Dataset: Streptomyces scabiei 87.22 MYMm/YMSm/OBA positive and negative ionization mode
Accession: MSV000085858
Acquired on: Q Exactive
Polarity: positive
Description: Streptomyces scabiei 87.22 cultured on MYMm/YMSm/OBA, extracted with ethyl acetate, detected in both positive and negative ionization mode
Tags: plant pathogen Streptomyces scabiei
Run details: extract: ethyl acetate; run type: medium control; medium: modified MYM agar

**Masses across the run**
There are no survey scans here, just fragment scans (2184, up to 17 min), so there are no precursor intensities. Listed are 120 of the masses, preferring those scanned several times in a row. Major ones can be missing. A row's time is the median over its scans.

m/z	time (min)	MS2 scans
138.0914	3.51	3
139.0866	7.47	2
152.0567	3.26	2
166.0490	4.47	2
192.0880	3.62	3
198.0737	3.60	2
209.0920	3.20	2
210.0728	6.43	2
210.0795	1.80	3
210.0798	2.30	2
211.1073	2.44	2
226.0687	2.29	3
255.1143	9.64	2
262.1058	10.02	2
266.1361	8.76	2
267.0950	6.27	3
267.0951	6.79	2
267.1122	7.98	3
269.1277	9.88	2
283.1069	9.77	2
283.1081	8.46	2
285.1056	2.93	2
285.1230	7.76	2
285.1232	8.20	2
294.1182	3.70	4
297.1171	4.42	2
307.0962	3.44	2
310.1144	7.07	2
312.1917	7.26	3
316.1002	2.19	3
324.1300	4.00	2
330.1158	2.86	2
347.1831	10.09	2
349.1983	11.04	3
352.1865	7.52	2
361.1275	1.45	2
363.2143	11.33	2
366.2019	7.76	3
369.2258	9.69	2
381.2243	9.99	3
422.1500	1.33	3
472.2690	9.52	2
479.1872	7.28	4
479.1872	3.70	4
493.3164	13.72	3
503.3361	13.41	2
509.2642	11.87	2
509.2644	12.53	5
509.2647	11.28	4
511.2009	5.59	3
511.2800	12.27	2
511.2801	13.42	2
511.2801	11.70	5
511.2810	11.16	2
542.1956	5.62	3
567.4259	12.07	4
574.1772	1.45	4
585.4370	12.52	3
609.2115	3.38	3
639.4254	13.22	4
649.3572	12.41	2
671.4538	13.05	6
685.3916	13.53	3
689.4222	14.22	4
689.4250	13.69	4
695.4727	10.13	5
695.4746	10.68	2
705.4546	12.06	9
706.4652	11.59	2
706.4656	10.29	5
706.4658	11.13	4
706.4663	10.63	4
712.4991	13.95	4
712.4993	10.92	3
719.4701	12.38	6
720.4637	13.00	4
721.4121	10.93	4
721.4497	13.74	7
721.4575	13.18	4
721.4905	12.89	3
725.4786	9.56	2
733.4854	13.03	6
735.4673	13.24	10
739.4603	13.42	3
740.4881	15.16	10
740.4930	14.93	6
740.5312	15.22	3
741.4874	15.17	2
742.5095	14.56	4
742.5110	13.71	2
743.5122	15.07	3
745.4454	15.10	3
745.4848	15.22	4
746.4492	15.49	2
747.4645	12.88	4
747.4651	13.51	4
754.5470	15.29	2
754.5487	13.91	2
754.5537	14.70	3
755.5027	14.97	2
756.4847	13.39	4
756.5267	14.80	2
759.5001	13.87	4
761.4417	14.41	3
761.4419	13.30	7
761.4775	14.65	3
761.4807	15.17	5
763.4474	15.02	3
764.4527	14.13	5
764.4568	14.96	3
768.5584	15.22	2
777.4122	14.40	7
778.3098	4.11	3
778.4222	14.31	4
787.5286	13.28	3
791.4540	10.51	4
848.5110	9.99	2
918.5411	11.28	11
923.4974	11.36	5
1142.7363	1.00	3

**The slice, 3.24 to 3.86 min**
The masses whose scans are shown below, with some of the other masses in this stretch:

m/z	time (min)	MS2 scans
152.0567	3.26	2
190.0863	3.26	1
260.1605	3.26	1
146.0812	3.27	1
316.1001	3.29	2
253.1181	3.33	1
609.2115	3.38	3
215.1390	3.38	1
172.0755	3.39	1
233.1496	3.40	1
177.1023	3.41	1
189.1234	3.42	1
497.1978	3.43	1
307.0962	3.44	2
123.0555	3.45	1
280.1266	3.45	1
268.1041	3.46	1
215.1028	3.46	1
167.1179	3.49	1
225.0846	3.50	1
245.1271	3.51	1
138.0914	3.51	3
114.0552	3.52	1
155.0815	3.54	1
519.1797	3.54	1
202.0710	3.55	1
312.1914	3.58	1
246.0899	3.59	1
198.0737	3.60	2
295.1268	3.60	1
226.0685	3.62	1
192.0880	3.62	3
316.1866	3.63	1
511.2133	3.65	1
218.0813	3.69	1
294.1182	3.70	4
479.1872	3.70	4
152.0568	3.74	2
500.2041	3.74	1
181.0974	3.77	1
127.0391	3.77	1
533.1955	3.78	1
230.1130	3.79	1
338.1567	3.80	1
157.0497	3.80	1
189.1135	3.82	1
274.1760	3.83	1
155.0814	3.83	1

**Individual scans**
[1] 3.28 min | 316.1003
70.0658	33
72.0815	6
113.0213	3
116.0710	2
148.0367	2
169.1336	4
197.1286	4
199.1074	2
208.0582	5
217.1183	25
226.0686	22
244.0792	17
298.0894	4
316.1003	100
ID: [M+Na]+ of C11H19NO8; probably N-Acetylmuramic Acid, CC(=O)NC1C(O)OC(CO)C(O)C1OC(C)C(=O)O or a near isomer. Class: Organooxygen compounds.
Fragment ions:
- 70.0658: C4H8N+
- 72.0815: C4H10N+
- 113.0213: C3H6NaO3+
- 116.0710: C5H10NO2+
- 148.0367: C6H7NNaO2+
- 208.0582: C8H11NNaO4+
- 226.0686: C8H13NNaO5+
- 244.0792: C8H15NNaO6+
- 298.0894: C11H17NNaO7+
- 316.1003: precursor
Ranked candidates for C11H19NO8 [M+Na]+:
- N-Acetylmuramic Acid, CC(=O)NC1C(O)OC(CO)C(O)C1OC(C)C(=O)O: 62%
- CC(=O)NC1C(O)OC(CO)C(O)C1OC(=O)C(C)O: 4%
- 2-Acetamido-4-O-(1-carboxyethyl)-2-deoxyglucose, CC(=O)NC1C(O)OC(CO)C(OC(C)C(=O)O)C1O: 4%
- something else: 30%

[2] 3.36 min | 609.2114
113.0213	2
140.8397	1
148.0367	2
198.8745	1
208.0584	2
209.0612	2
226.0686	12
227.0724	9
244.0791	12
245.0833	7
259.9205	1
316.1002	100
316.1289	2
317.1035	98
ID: Comes out with scan 1, and together they fit one molecule, C11H19NO8, as [M+Na]+ there and [2M+Na]+ here. The ion is then C22H38N2NaO16+.
Fragment ions:
- 226.0686: C8H13NNaO5+
- 244.0791: C8H15NNaO6+
- 316.1002: C11H19NNaO8+
- 317.1035: C17H17O6+

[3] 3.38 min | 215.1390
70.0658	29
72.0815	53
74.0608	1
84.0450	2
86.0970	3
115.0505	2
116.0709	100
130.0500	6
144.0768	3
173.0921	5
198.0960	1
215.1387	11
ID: [M+H]+ of C10H18N2O3; a weak lead is Valylproline, CC(C)C(N)C(=O)N1CCCC1C(=O)O or something close to it. Class: Carboxylic acids and derivatives.
Fragment ions:
- 70.0658: C4H8N+
- 72.0815: C4H10N+
- 116.0709: C5H10NO2+
- 130.0500: C5H8NO3+
- 173.0921: C7H13N2O3+
- 215.1387: precursor

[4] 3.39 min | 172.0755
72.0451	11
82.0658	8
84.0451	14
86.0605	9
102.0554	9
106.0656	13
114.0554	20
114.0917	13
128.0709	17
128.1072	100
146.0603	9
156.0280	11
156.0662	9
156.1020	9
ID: Ion formula C11H10NO+; adduct and structure open. Another ion of the same compound would help confirm this. Some main peaks are unassigned, so the spectrum may be mixed.

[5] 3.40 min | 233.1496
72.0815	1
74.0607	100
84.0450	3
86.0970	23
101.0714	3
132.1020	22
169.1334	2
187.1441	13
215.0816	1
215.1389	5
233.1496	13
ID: C10H21N2O4+; most likely C10H20N2O4 as [M+H]+. No structure assigned. Class: Carboxylic acids and derivatives.
Fragment ions:
- 74.0607: C3H8NO+
- 86.0970: C5H12N+
- 132.1020: C6H14NO2+
- 187.1441: C9H19N2O2+
- 215.1389: C10H19N2O3+
- 233.1496: precursor

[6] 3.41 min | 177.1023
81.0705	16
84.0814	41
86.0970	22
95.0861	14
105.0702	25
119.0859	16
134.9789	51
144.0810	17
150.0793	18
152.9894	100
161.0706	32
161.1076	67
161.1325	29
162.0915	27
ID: Tentative composition C10H13N2O+. A better scan would help confirm this.

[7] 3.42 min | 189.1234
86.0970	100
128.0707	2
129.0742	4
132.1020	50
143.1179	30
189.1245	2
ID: C8H17N2O3+; most likely C8H16N2O3 as [M+H]+. No structure assigned.
Fragment ions:
- 86.0970: C5H12N+
- 132.1020: C6H14NO2+
- 143.1179: C7H15N2O+
- 189.1245: precursor
Ranked candidates for C8H16N2O3 [M+H]+:
- Gly-Ile, CCC(C)C(NC(=O)CN)C(=O)O: 16%
- Gly-Leu, CC(C)CC(NC(=O)CN)C(=O)O: 12%
- something else: 72%

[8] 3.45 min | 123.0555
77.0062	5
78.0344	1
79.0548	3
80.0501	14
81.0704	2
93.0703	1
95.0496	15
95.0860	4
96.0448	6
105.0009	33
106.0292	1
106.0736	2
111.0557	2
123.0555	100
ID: Tentative composition C6H7N2O+. Another ion of the same compound would help confirm this.

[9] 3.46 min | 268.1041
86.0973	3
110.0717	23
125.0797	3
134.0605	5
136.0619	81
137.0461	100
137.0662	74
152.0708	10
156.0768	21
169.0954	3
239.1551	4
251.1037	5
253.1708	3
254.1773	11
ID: C10H14N5O4+; most likely C10H13N5O4 as [M+H]+. No structure assigned.
Fragment ions:
- 110.0717: C5H8N3+
- 134.0605: C8H8NO+
- 136.0619: C5H6N5+
- 137.0461: C5H5N4O+
- 152.0708: C8H10NO2+
- 156.0768: C6H10N3O2+
Ranked candidates for C10H13N5O4 [M+H]+:
- Adenosine, Nc1ncnc2c1ncn2C1OC(CO)C(O)C1O: 7%
- 2-(hydroxymethyl)-5-(2-imino-1H-purin-9-yl)oxolane-3,4-diol, N=c1nc2c(c[nH]1)ncn2C1OC(CO)C(O)C1O: 7%
- Nc1nncc2c1ncn2C1OC(CO)C(O)C1O: 4%
- something else: 82%

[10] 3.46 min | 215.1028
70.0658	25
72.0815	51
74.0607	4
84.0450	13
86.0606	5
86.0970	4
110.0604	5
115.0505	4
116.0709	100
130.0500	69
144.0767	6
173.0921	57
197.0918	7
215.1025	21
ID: Ion formula C9H15N2O4+; adduct and structure open. Class: Carboxylic acids and derivatives. Possibly formed in the source.
Fragment ions:
- 70.0658: C4H8N+
- 72.0815: C4H10N+
- 74.0607: C3H8NO+
- 84.0450: C4H6NO+
- 86.0606: C4H8NO+
- 110.0604: C6H8NO+
- 116.0709: C5H10NO2+
- 130.0500: C5H8NO3+
- 173.0921: C7H13N2O3+
- 197.0918: C9H13N2O3+
- 215.1025: precursor

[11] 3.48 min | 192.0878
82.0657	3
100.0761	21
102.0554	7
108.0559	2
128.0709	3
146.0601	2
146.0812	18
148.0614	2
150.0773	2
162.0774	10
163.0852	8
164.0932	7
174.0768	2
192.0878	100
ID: C8H10N5O+; most likely C8H9N5O as [M+H]+. No structure assigned.

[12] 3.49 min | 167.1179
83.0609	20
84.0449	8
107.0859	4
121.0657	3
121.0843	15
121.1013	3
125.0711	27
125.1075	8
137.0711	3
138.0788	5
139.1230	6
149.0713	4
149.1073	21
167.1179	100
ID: C9H15N2O+; most likely C9H14N2O as [M+H]+. No structure assigned.
Fragment ions:
- 83.0609: C4H7N2+
- 84.0449: C4H6NO+
- 107.0859: C8H11+
- 121.0657: C8H9O+
- 125.0711: C6H9N2O+
- 125.1075: C7H13N2+
- 137.0711: C7H9N2O+
- 138.0788: C7H10N2O+•
- 139.1230: C8H15N2+
- 149.1073: C9H13N2+
- 167.1179: precursor

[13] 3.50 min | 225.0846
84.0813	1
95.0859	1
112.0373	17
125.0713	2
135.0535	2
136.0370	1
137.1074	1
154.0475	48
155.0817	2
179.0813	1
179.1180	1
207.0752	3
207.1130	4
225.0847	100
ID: C8H14N2NaO4+; most likely C8H14N2O4 as [M+Na]+. No structure assigned. Class: Carboxylic acids and derivatives.
Fragment ions:
- 112.0373: C3H7NNaO2+
- 154.0475: C5H9NNaO3+
- 207.0752: C8H12N2NaO3+
- 225.0847: precursor
Ranked candidates for C8H14N2O4 [M+Na]+:
- Hydroxyprolyl-Alanine, CC(NC(=O)C1CC(O)CN1)C(=O)O: 13%
- 2-[[(2S)-2-acetamidopropanoyl]amino]propanoic acid, CC(=O)NC(C)C(=O)NC(C)C(=O)O: 12%
- something else: 75%

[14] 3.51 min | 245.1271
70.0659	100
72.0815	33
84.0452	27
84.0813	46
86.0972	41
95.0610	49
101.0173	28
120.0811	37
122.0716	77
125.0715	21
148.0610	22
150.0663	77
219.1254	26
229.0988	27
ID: Low-mass fragments fit 125.0715 C6H9N2O+, 122.0716 C6H8N3+, 120.0811 C8H10N+, 95.0610 C5H7N2+, 84.0813 C5H10N+. Often a marker: 120.0811 (phenylalanine immonium), 84.0813 (lysine or pipecolate immonium); isomers are possible. No confident formula. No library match.

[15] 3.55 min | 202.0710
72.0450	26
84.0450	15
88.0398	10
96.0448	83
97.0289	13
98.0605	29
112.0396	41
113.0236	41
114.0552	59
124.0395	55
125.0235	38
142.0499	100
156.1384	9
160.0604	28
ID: Ion formula C8H12NO5+; adduct and structure open.
Fragment ions:
- 72.0450: C3H6NO+
- 84.0450: C4H6NO+
- 88.0398: C3H6NO2+
- 96.0448: C5H6NO+
- 97.0289: C5H5O2+
- 98.0605: C5H8NO+
- 112.0396: C5H6NO2+
- 113.0236: C5H5O3+
- 114.0552: C5H8NO2+
- 124.0395: C6H6NO2+
- 125.0235: C6H5O3+
- 142.0499: C6H8NO3+
- 160.0604: C6H10NO4+

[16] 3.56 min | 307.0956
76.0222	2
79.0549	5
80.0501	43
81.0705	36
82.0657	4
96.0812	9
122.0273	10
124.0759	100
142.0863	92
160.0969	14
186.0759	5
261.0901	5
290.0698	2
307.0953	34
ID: C11H19N2O6S+; most likely C11H18N2O6S as [M+H]+. No structure assigned. Class: Carboxylic acids and derivatives.
Fragment ions:
- 79.0549: C6H7+
- 80.0501: C5H6N+
- 81.0705: C6H9+
- 96.0812: C6H10N+
- 122.0273: C3H8NO2S+
- 124.0759: C7H10NO+
- 142.0863: C7H12NO2+
- 160.0969: C7H14NO3+
- 186.0759: C8H12NO4+
- 261.0901: C10H17N2O4S+
- 307.0953: precursor

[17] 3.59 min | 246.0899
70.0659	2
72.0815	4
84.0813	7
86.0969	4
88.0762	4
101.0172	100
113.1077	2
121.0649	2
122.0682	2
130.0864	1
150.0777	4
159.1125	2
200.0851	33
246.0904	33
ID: C9H16N3O3S+; most likely C9H15N3O3S as [M+H]+. No structure assigned.
Fragment ions:
- 72.0815: C4H10N+
- 84.0813: C5H10N+
- 86.0969: C5H12N+
- 101.0172: C3H5N2S+
- 200.0851: C8H14N3OS+
- 246.0904: precursor
Ranked candidates for C9H15N3O3S [M+H]+:
- CC(C)C(NC(=O)C1CSC(N)=N1)C(=O)O (in silico): 21%
- something else: 79%

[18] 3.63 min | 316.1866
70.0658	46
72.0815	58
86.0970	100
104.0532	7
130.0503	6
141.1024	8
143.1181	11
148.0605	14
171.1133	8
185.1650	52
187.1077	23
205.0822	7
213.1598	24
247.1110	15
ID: C14H26N3O5+; most likely C14H25N3O5 as [M+H]+. No structure assigned.
Fragment ions:
- 70.0658: C4H8N+
- 72.0815: C4H10N+
- 86.0970: C5H12N+
- 130.0503: C5H8NO3+
- 141.1024: C7H13N2O+
- 143.1181: C7H15N2O+
- 148.0605: C5H10NO4+
- 171.1133: C8H15N2O2+
- 185.1650: C10H21N2O+
- 187.1077: C8H15N2O3+
- 205.0822: C7H13N2O5+
- 213.1598: C11H21N2O2+

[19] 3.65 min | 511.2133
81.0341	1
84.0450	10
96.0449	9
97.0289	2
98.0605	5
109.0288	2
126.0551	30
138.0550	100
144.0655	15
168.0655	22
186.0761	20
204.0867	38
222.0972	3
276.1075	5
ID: Ion formula C20H35N2O13+; adduct and structure open.
Fragment ions:
- 84.0450: C4H6NO+
- 96.0449: C5H6NO+
- 98.0605: C5H8NO+
- 126.0551: C6H8NO2+
- 138.0550: C7H8NO2+
- 144.0655: C6H10NO3+
- 168.0655: C8H10NO3+
- 186.0761: C8H12NO4+
- 204.0867: C8H14NO5+
- 276.1075: C11H18NO7+

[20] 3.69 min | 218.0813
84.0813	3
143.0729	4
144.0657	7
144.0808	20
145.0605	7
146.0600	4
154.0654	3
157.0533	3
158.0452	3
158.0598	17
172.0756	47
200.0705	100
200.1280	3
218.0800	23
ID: C12H12NO3+; most likely C12H11NO3 as [M+H]+. No structure assigned.
Fragment ions:
- 144.0808: C10H10N+
- 158.0598: C10H8NO+
- 172.0756: C11H10NO+
- 200.0705: C12H10NO2+
- 218.0800: precursor

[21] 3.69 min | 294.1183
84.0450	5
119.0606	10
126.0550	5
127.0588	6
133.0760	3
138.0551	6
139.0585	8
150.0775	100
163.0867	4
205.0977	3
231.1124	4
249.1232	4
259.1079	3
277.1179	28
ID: Ion formula C11H20NO8+; adduct and structure open. A better scan would help confirm this.

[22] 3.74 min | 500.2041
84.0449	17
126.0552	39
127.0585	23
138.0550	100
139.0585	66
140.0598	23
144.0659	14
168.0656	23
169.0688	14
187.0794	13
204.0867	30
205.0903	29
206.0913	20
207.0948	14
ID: Low-mass fragments fit 168.0656 C8H10NO3+, 144.0659 C6H10NO3+, 138.0550 C7H8NO2+, 126.0552 C6H8NO2+, 84.0449 C4H6NO+. Often a marker: 84.0449 (glutamate or glutamine fragment); isomers are possible. No confident formula. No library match.

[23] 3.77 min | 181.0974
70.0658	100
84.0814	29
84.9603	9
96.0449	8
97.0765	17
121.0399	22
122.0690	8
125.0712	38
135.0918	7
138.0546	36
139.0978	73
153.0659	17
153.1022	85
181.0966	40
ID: Ion formula C9H13N2O2+; adduct and structure open.
Fragment ions:
- 70.0658: C4H8N+
- 84.0814: C5H10N+
- 96.0449: C5H6NO+
- 97.0765: C5H9N2+
- 121.0399: C6H5N2O+
- 125.0712: C6H9N2O+
- 135.0918: C8H11N2+
- 138.0546: C7H8NO2+
- 153.0659: C7H9N2O2+
- 153.1022: C8H13N2O+
- 181.0966: precursor

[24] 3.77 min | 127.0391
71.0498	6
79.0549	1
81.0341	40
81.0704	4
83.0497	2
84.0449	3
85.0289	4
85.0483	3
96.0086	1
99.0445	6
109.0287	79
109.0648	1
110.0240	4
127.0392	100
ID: Ion formula C6H7O3+; adduct and structure open.
Fragment ions:
- 71.0498: C4H7O+
- 81.0341: C5H5O+
- 85.0289: C4H5O2+
- 99.0445: C5H7O2+
- 109.0287: C6H5O2+
- 127.0392: precursor

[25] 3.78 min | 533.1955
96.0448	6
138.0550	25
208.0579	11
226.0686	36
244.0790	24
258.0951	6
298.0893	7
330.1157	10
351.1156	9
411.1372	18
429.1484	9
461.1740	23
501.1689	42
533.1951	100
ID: C20H34N2NaO13+; most likely C20H34N2O13 as [M+Na]+. No structure assigned.
Fragment ions:
- 96.0448: C5H6NO+
- 138.0550: C7H8NO2+
- 208.0579: C8H11NNaO4+
- 226.0686: C8H13NNaO5+
- 244.0790: C8H15NNaO6+
- 258.0951: C9H17NNaO6+
- 298.0893: C11H17NNaO7+
- 330.1157: C12H21NNaO8+
- 351.1156: C13H21NO10+•
- 411.1372: C16H24N2NaO9+
- 429.1484: C16H26N2NaO10+
- 461.1740: C17H30N2NaO11+
- 501.1689: C19H30N2NaO12+
- 533.1951: precursor
Ranked candidates for C20H34N2O13 [M+Na]+:
- COC1OC(CO)C(OC2OC(CO)C(O)C(O)C2NC(C)=O)C(OC(C)C(=O)O)C1NC(C)=O (in silico): 18%
- something else: 82%

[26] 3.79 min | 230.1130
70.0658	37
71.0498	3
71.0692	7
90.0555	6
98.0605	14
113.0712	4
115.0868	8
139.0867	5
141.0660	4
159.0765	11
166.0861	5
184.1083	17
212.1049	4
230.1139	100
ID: Ion formula C9H16N3O4+; adduct and structure open.
Fragment ions:
- 70.0658: C4H8N+
- 71.0498: C4H7O+
- 90.0555: C3H8NO2+
- 98.0605: C5H8NO+
- 113.0712: C5H9N2O+
- 115.0868: C5H11N2O+
- 139.0867: C7H11N2O+
- 141.0660: C6H9N2O2+
- 159.0765: C6H11N2O3+
- 184.1083: C8H14N3O2+
- 230.1139: precursor

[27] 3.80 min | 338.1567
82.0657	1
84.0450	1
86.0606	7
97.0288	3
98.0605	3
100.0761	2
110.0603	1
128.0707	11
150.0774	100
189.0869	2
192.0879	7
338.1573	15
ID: C13H20N7O4+; most likely C13H19N7O4 as [M+H]+. No structure assigned. Class: Purine nucleosides.
Fragment ions:
- 86.0606: C4H8NO+
- 128.0707: C6H10NO2+
- 150.0774: C6H8N5+
- 192.0879: C8H10N5O+
- 338.1573: precursor

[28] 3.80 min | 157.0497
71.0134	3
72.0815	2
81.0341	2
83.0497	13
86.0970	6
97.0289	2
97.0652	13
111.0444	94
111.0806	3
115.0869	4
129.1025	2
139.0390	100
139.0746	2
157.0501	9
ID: C7H9O4+; most likely C7H8O4 as [M+H]+. No structure assigned.
Fragment ions:
- 83.0497: C5H7O+
- 111.0444: C6H7O2+
- 139.0390: C7H7O3+
- 157.0501: precursor

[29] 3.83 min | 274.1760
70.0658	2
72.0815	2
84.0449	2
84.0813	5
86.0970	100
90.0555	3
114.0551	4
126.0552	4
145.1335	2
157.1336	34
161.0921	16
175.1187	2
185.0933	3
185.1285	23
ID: C12H24N3O4+; most likely C12H23N3O4 as [M+H]+. No structure assigned.
Fragment ions:
- 84.0813: C5H10N+
- 86.0970: C5H12N+
- 157.1336: C8H17N2O+
- 161.0921: C6H13N2O3+
- 185.1285: C9H17N2O2+
Ranked candidates for C12H23N3O4 [M+H]+:
- Ile-Ala-Ala, CCC(C)C(N)C(=O)NC(C)C(=O)NC(C)C(=O)O: 13%
- Leu-Ala-Ala, CC(C)CC(N)C(=O)NC(C)C(=O)NC(C)C(=O)O: 7%
- Ala-Ile-Ala, CCC(C)C(NC(=O)C(C)N)C(=O)NC(C)C(=O)O: 5%
- Ala-Leu-Ala, CC(C)CC(NC(=O)C(C)N)C(=O)NC(C)C(=O)O: 3%
- something else: 72%

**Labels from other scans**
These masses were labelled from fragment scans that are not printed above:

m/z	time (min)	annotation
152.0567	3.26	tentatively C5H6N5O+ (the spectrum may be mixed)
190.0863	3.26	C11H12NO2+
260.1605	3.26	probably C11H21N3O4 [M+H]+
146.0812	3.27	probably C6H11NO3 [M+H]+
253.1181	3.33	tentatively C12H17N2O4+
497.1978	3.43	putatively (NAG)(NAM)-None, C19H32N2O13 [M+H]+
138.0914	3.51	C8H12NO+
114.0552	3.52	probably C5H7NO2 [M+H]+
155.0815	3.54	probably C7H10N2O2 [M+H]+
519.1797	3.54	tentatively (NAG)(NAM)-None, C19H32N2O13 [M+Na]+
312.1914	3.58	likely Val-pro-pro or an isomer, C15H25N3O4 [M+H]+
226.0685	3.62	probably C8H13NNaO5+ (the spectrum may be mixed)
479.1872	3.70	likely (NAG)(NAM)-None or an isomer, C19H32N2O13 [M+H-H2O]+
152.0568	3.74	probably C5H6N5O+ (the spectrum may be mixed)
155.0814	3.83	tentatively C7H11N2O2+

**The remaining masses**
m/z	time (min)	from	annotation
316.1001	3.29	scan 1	likely N-Acetylmuramic Acid or an isomer, C11H19NO8 [M+Na]+
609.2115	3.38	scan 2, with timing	probably [2M+Na]+ of the molecule that gives 316.1001 (likely N-Acetylmuramic Acid or an isomer)
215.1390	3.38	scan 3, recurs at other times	tentatively Valylproline or an isomer, C10H18N2O3 [M+H]+ (perhaps background, or a peak's tail)
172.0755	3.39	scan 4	probably C11H10NO+ (the spectrum may be mixed)
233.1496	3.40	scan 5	probably C10H20N2O4 [M+H]+
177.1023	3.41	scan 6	tentatively C10H13N2O+
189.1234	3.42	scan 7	probably C8H16N2O3 [M+H]+
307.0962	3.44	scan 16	probably C11H18N2O6S [M+H]+
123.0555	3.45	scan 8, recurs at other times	tentatively C6H7N2O+ (perhaps background, or a peak's tail)
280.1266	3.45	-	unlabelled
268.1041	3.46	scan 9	probably C10H13N5O4 [M+H]+
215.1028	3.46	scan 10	C9H15N2O4+
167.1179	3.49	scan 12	probably C9H14N2O [M+H]+
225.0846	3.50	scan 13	probably C8H14N2O4 [M+Na]+
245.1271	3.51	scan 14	unlabelled
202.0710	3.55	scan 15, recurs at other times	C8H12NO5+ (perhaps background, or a peak's tail)
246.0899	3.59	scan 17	probably C9H15N3O3S [M+H]+
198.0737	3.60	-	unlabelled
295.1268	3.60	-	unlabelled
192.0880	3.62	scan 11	probably C8H9N5O [M+H]+
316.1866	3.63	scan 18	probably C14H25N3O5 [M+H]+
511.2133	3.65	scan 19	C20H35N2O13+
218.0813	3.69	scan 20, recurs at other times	probably C12H11NO3 [M+H]+ (perhaps background, or a peak's tail)
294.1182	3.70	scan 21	probably C11H20NO8+
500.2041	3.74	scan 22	unlabelled
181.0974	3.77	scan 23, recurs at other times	C9H13N2O2+ (perhaps background, or a peak's tail)
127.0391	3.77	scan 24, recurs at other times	C6H7O3+ (perhaps background, or a peak's tail)
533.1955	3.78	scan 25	probably C20H34N2O13 [M+Na]+
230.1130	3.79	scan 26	C9H16N3O4+
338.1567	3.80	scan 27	probably C13H19N7O4 [M+H]+
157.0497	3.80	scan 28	probably C7H8O4 [M+H]+
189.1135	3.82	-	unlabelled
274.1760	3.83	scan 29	probably C12H23N3O4 [M+H]+

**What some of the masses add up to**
- At 3.29 min, 2 masses probably come from one molecule, likely N-Acetylmuramic Acid or an isomer (C11H19NO8): 316.1001 [M+Na]+ and 609.2115 [2M+Na]+.